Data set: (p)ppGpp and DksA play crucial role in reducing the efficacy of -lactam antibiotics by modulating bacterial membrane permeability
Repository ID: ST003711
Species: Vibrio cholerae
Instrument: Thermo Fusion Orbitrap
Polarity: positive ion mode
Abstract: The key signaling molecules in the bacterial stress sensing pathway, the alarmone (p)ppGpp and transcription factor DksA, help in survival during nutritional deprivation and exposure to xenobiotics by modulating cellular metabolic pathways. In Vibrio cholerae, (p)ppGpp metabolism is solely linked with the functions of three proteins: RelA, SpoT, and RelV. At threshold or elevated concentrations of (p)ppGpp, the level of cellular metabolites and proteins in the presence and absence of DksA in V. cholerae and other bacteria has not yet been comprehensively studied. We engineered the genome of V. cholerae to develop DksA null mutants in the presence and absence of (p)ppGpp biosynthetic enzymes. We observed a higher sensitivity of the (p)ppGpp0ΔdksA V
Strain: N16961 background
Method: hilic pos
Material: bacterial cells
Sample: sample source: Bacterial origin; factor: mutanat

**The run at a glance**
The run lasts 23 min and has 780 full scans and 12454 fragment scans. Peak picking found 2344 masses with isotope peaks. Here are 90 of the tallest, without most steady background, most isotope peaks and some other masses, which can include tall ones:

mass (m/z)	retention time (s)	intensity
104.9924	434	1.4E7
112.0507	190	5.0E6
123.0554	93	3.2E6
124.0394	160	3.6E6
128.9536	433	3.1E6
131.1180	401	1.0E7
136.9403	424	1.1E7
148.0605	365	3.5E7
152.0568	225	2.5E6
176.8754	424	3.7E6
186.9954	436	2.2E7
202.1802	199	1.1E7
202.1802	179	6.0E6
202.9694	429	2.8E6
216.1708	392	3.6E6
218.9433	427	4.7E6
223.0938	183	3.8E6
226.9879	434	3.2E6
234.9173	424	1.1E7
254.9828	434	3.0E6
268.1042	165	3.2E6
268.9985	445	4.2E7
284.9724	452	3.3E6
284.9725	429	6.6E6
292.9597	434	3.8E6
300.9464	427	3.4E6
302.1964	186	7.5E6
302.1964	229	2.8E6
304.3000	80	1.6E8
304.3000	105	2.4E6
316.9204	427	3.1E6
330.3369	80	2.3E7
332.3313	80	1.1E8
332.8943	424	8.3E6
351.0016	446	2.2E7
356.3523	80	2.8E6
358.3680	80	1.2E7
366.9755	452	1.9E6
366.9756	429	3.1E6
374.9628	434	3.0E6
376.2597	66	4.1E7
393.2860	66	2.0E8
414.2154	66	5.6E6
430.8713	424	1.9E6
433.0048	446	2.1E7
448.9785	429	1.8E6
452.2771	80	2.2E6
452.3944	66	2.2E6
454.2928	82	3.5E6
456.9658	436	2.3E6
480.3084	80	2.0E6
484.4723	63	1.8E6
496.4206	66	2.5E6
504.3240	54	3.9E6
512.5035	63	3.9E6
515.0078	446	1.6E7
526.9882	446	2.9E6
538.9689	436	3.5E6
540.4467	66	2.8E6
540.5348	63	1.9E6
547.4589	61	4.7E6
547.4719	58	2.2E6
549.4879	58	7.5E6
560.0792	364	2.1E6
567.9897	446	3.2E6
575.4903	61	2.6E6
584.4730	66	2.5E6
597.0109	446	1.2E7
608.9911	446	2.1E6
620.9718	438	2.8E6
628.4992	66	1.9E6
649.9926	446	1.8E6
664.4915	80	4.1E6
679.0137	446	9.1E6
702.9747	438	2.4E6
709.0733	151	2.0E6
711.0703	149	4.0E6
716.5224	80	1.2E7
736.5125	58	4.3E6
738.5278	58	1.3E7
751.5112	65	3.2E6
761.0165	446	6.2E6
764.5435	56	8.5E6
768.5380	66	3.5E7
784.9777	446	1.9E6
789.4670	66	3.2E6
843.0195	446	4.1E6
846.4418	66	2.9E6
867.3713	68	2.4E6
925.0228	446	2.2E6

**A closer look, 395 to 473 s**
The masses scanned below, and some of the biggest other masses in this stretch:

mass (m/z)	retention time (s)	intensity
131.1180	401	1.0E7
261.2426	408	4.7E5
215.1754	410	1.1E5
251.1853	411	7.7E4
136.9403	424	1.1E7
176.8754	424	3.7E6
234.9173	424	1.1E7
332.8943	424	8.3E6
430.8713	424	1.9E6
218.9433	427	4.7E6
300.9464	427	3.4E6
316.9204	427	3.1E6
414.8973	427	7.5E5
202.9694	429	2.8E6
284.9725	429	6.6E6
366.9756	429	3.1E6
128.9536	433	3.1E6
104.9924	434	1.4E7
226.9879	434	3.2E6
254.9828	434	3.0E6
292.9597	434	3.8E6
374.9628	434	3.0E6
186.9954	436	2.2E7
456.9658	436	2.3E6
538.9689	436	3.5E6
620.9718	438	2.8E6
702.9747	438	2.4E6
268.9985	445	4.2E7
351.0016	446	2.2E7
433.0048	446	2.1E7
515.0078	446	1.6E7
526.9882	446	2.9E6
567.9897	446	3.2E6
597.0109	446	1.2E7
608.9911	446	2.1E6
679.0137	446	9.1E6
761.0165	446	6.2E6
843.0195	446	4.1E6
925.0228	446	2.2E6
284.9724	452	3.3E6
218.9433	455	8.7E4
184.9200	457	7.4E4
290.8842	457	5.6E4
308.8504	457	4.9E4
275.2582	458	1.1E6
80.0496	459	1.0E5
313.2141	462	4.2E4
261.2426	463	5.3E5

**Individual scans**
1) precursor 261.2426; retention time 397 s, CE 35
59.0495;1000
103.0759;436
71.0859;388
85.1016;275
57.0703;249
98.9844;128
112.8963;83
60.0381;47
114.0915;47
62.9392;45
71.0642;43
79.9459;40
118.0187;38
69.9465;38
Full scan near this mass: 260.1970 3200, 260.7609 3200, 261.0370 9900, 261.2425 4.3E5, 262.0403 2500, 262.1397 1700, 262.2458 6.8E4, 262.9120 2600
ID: Likely formula C15H32O3 ([M+H]+, ion C15H33O3+). Estimated probability 0.96.
Ranked candidates for C15H32O3 [M+H]+: 1-[2-(2-methoxyethoxy)ethoxy]decane, CCCCCCCCCCOCCOCCOC: 0.45; not listed: 0.55
Fragment ions: 103.0759 C5H11O2+; 85.1016 C6H13+; 71.0859 C5H11+; 59.0495 C3H7O+; 57.0703 C4H9+

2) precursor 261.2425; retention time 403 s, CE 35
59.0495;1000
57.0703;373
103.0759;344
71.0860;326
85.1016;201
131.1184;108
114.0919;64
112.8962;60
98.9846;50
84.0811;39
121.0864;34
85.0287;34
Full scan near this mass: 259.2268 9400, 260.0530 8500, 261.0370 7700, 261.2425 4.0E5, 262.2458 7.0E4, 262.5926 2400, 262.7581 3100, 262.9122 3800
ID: Likely formula C15H32O3 ([M+H]+, ion C15H33O3+). Estimated probability 0.96. Class: Organooxygen compounds.
Ranked candidates for C15H32O3 [M+H]+: 1-[2-(2-methoxyethoxy)ethoxy]decane, CCCCCCCCCCOCCOCCOC: 0.45; not listed: 0.55
Fragment ions: 103.0759 C5H11O2+; 85.1016 C6H13+; 71.0860 C5H11+; 59.0495 C3H7O+; 57.0703 C4H9+

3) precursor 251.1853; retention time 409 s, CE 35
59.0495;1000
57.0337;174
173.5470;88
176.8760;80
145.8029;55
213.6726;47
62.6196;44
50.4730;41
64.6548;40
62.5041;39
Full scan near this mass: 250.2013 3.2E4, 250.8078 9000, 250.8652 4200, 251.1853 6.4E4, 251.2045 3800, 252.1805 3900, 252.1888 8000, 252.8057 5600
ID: [M+H]+ of C12H26O5; best candidate, uncertain: Tetrapropylene glycol, CC(O)COC(C)COC(C)COC(C)CO. Estimated probability 0.53.
Ranked candidates for C12H26O5 [M+H]+: Tetrapropylene glycol, CC(O)COC(C)COC(C)COC(C)CO: 0.53; CC(O)COC(C)COCC(C)OCC(C)O: 0.06; 1-[2-[2-(2-hydroxypropoxy)propoxy]propoxy]propan-2-ol, CC(O)COCC(C)OCC(C)OCC(C)O: 0.05; CC(O)COCC(C)OC(C)COCC(C)O: 0.05; 3-[3-[3-(3-hydroxypropoxy)propoxy]propoxy]propan-1-ol, OCCCOCCCOCCCOCCCO: 0.05; not listed: 0.26
Fragment ions: 59.0495 C3H7O+; 57.0337 C3H5O+

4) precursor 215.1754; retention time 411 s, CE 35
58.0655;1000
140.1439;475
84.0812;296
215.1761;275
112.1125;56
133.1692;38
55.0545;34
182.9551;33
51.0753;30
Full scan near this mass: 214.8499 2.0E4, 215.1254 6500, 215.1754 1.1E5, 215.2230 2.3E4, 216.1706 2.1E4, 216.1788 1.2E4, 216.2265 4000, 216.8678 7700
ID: Likely formula C11H22N2O2 ([M+H]+, ion C11H23N2O2+). Estimated probability 0.90.
Fragment ions: 215.1761 precursor; 140.1439 C9H18N+ (loss of C2H5NO2); 112.1125 C7H14N+; 84.0812 C5H10N+; 58.0655 C3H8N+

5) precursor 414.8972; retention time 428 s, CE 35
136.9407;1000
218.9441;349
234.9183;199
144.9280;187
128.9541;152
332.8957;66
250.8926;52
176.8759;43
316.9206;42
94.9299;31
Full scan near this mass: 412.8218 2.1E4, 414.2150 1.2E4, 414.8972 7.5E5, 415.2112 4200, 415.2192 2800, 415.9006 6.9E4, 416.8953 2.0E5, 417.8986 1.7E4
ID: Reads as inorganic or metal-containing ion. Estimated probability 0.80.

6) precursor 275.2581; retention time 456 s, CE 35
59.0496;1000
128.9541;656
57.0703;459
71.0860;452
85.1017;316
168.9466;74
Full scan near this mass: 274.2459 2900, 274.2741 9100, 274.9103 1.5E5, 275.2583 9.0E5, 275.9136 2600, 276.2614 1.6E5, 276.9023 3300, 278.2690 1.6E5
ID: Likely formula C16H34O3 ([M+H]+, ion C16H35O3+). Estimated probability 0.96.
Ranked candidates for C16H34O3 [M+H]+: 1-(1-decoxypropan-2-yloxy)propan-2-ol, CCCCCCCCCCOCC(C)OCC(C)O: 0.11; CC(C)CCCC(C)CCOCC(C)OCC(C)O (in silico): 0.08; not listed: 0.81
Fragment ions: 85.1017 C6H13+; 71.0860 C5H11+; 59.0496 C3H7O+; 57.0703 C4H9+

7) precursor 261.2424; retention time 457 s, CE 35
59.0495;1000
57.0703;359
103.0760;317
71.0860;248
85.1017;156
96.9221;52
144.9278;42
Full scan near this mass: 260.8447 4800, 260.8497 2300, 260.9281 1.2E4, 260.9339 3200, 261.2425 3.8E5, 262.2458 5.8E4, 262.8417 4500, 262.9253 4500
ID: Likely formula C15H32O3 ([M+H]+, ion C15H33O3+). Estimated probability 0.96. Class: Organooxygen compounds.
Ranked candidates for C15H32O3 [M+H]+: 1-[2-(2-methoxyethoxy)ethoxy]decane, CCCCCCCCCCOCCOCCOC: 0.45; not listed: 0.55
Fragment ions: 103.0760 C5H11O2+; 85.1017 C6H13+; 71.0860 C5H11+; 59.0495 C3H7O+; 57.0703 C4H9+

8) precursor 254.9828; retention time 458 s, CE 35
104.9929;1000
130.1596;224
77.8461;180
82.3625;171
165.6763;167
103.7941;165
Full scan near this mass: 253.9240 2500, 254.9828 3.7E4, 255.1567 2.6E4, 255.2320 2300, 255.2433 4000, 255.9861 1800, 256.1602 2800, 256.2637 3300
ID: Probably not a sample metabolite as such: salt cluster ion, C5H7O6Na4+. This scan alone may not settle the call. Estimated probability 0.95.

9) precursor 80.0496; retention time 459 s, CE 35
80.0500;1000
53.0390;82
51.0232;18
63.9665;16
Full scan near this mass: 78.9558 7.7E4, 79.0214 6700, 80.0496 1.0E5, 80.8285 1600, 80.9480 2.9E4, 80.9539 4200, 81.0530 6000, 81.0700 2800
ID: Composition C5H6N+; not identified further. Estimated probability 1.00.
Fragment ions: 80.0500 precursor; 53.0390 C4H5+ (loss of HCN); 51.0232 C4H3+ (loss of CH3N)

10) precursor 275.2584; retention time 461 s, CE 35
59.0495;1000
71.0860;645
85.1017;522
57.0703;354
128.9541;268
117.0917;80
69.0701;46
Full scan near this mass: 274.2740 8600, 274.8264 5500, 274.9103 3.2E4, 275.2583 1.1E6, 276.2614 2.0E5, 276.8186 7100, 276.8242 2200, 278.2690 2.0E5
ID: Likely formula C16H34O3 ([M+H]+, ion C16H35O3+). Estimated probability 0.98.
Ranked candidates for C16H34O3 [M+H]+: 1-(1-decoxypropan-2-yloxy)propan-2-ol, CCCCCCCCCCOCC(C)OCC(C)O: 0.11; CC(C)CCCC(C)CCOCC(C)OCC(C)O (in silico): 0.08; not listed: 0.81
Fragment ions: 117.0917 C6H13O2+; 85.1017 C6H13+; 71.0860 C5H11+; 69.0701 C5H9+; 59.0495 C3H7O+; 57.0703 C4H9+

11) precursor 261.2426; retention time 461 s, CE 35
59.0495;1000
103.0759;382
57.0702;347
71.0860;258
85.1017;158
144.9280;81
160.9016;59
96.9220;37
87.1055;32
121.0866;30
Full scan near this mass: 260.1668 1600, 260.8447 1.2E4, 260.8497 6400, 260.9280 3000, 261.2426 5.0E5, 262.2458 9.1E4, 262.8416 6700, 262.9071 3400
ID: Likely formula C15H32O3 ([M+H]+, ion C15H33O3+). Estimated probability 0.96. Class: Organooxygen compounds.
Ranked candidates for C15H32O3 [M+H]+: 1-[2-(2-methoxyethoxy)ethoxy]decane, CCCCCCCCCCOCCOCCOC: 0.45; not listed: 0.55
Fragment ions: 103.0759 C5H11O2+; 85.1017 C6H13+; 71.0860 C5H11+; 59.0495 C3H7O+; 57.0702 C4H9+

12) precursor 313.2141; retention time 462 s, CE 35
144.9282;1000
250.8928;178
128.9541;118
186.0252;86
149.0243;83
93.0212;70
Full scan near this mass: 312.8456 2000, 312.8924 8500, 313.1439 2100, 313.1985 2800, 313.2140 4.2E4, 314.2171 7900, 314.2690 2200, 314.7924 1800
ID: Composition C16H34KO3+; not identified further. Another ion of the same compound would help confirm this. Some main peaks are unassigned, so the spectrum may be mixed.

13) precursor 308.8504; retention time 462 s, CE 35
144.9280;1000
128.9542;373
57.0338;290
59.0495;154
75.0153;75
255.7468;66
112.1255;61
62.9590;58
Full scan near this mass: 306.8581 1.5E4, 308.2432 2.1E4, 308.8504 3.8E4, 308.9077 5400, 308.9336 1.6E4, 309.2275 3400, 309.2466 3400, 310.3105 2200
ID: Reads as inorganic or metal-containing ion. Estimated probability 0.80. The spectrum may be mixed.

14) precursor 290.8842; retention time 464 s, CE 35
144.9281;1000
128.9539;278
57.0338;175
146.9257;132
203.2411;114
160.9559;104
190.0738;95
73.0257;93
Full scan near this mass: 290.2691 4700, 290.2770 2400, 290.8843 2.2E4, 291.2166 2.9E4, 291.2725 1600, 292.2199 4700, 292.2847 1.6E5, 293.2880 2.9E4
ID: Reads as inorganic or metal-containing ion. Estimated probability 0.80. The spectrum may be mixed.

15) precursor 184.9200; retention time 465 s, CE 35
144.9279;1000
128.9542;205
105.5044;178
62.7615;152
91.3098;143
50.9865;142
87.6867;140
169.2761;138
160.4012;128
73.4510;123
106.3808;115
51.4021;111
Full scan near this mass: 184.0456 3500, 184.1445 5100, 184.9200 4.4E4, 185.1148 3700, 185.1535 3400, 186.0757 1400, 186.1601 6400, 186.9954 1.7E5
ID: Reads as inorganic or metal-containing ion. This scan alone may not settle the call. Estimated probability 0.78.

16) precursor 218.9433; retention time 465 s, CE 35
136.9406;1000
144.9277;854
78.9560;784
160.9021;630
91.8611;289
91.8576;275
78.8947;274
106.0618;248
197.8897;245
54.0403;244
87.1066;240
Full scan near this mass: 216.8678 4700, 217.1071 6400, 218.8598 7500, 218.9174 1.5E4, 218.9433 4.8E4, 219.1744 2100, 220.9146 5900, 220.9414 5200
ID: Reads as inorganic or metal-containing ion. Estimated probability 0.80.

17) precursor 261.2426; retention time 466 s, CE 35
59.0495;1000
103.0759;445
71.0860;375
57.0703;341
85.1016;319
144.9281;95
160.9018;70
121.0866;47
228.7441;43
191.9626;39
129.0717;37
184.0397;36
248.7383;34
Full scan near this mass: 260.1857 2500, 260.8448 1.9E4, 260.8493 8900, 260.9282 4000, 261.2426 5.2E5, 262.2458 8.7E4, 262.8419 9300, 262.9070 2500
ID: Likely formula C15H32O3 ([M+H]+, ion C15H33O3+). Estimated probability 0.96. Class: Organooxygen compounds.
Ranked candidates for C15H32O3 [M+H]+: 1-[2-(2-methoxyethoxy)ethoxy]decane, CCCCCCCCCCOCCOCCOC: 0.45; not listed: 0.55
Fragment ions: 121.0866 C5H13O3+; 103.0759 C5H11O2+; 85.1016 C6H13+; 71.0860 C5H11+; 59.0495 C3H7O+; 57.0703 C4H9+

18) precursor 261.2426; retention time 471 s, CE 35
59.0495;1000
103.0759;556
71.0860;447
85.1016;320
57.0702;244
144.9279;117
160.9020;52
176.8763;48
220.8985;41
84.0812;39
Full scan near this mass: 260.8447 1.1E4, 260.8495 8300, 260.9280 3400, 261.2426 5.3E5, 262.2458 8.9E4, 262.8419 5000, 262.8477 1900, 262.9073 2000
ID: Likely formula C15H32O3 ([M+H]+, ion C15H33O3+). Estimated probability 0.96.
Ranked candidates for C15H32O3 [M+H]+: 1-[2-(2-methoxyethoxy)ethoxy]decane, CCCCCCCCCCOCCOCCOC: 0.45; not listed: 0.55
Fragment ions: 103.0759 C5H11O2+; 85.1016 C6H13+; 71.0860 C5H11+; 59.0495 C3H7O+; 57.0702 C4H9+

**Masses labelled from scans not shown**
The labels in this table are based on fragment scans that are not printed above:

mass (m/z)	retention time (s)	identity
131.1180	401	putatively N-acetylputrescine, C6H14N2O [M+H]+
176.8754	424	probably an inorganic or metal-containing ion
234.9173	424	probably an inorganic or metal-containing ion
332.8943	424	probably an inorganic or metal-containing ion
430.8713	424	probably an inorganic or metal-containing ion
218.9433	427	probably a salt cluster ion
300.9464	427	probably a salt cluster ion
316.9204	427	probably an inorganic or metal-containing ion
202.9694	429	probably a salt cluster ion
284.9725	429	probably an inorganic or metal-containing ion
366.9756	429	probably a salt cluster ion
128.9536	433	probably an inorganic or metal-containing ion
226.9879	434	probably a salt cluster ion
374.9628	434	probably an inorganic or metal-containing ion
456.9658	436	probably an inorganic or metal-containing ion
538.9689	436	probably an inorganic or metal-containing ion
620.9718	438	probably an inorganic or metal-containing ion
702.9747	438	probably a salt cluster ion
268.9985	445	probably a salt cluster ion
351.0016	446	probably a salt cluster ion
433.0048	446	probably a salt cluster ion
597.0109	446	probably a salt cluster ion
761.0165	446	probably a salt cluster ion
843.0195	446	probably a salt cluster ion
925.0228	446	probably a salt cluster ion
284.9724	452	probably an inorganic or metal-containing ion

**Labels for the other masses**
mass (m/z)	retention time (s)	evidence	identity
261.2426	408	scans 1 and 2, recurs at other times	probably C15H32O3 [M+H]+ (perhaps background, or a peak's tail)
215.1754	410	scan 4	probably C11H22N2O2 [M+H]+
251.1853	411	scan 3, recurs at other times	tentatively Tetrapropylene glycol, C12H26O5 [M+H]+, usually a lab contaminant (perhaps background, or a peak's tail)
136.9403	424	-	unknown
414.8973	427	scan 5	probably an inorganic or metal-containing ion
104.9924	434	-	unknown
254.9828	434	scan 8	probably a salt cluster ion
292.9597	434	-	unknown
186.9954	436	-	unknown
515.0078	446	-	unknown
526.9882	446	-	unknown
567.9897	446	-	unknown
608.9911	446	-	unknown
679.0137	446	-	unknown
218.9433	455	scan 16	probably an inorganic or metal-containing ion
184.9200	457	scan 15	probably an inorganic or metal-containing ion
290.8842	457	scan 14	probably an inorganic or metal-containing ion
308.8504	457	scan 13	probably an inorganic or metal-containing ion
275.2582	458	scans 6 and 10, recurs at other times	probably C16H34O3 [M+H]+ (perhaps background, or a peak's tail)
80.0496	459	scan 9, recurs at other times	C5H6N+ (perhaps background, or a peak's tail)
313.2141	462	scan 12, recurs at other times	probably C16H34KO3+ (the spectrum may be mixed) (perhaps background, or a peak's tail)
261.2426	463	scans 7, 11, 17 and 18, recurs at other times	probably C15H32O3 [M+H]+ (perhaps background, or a peak's tail)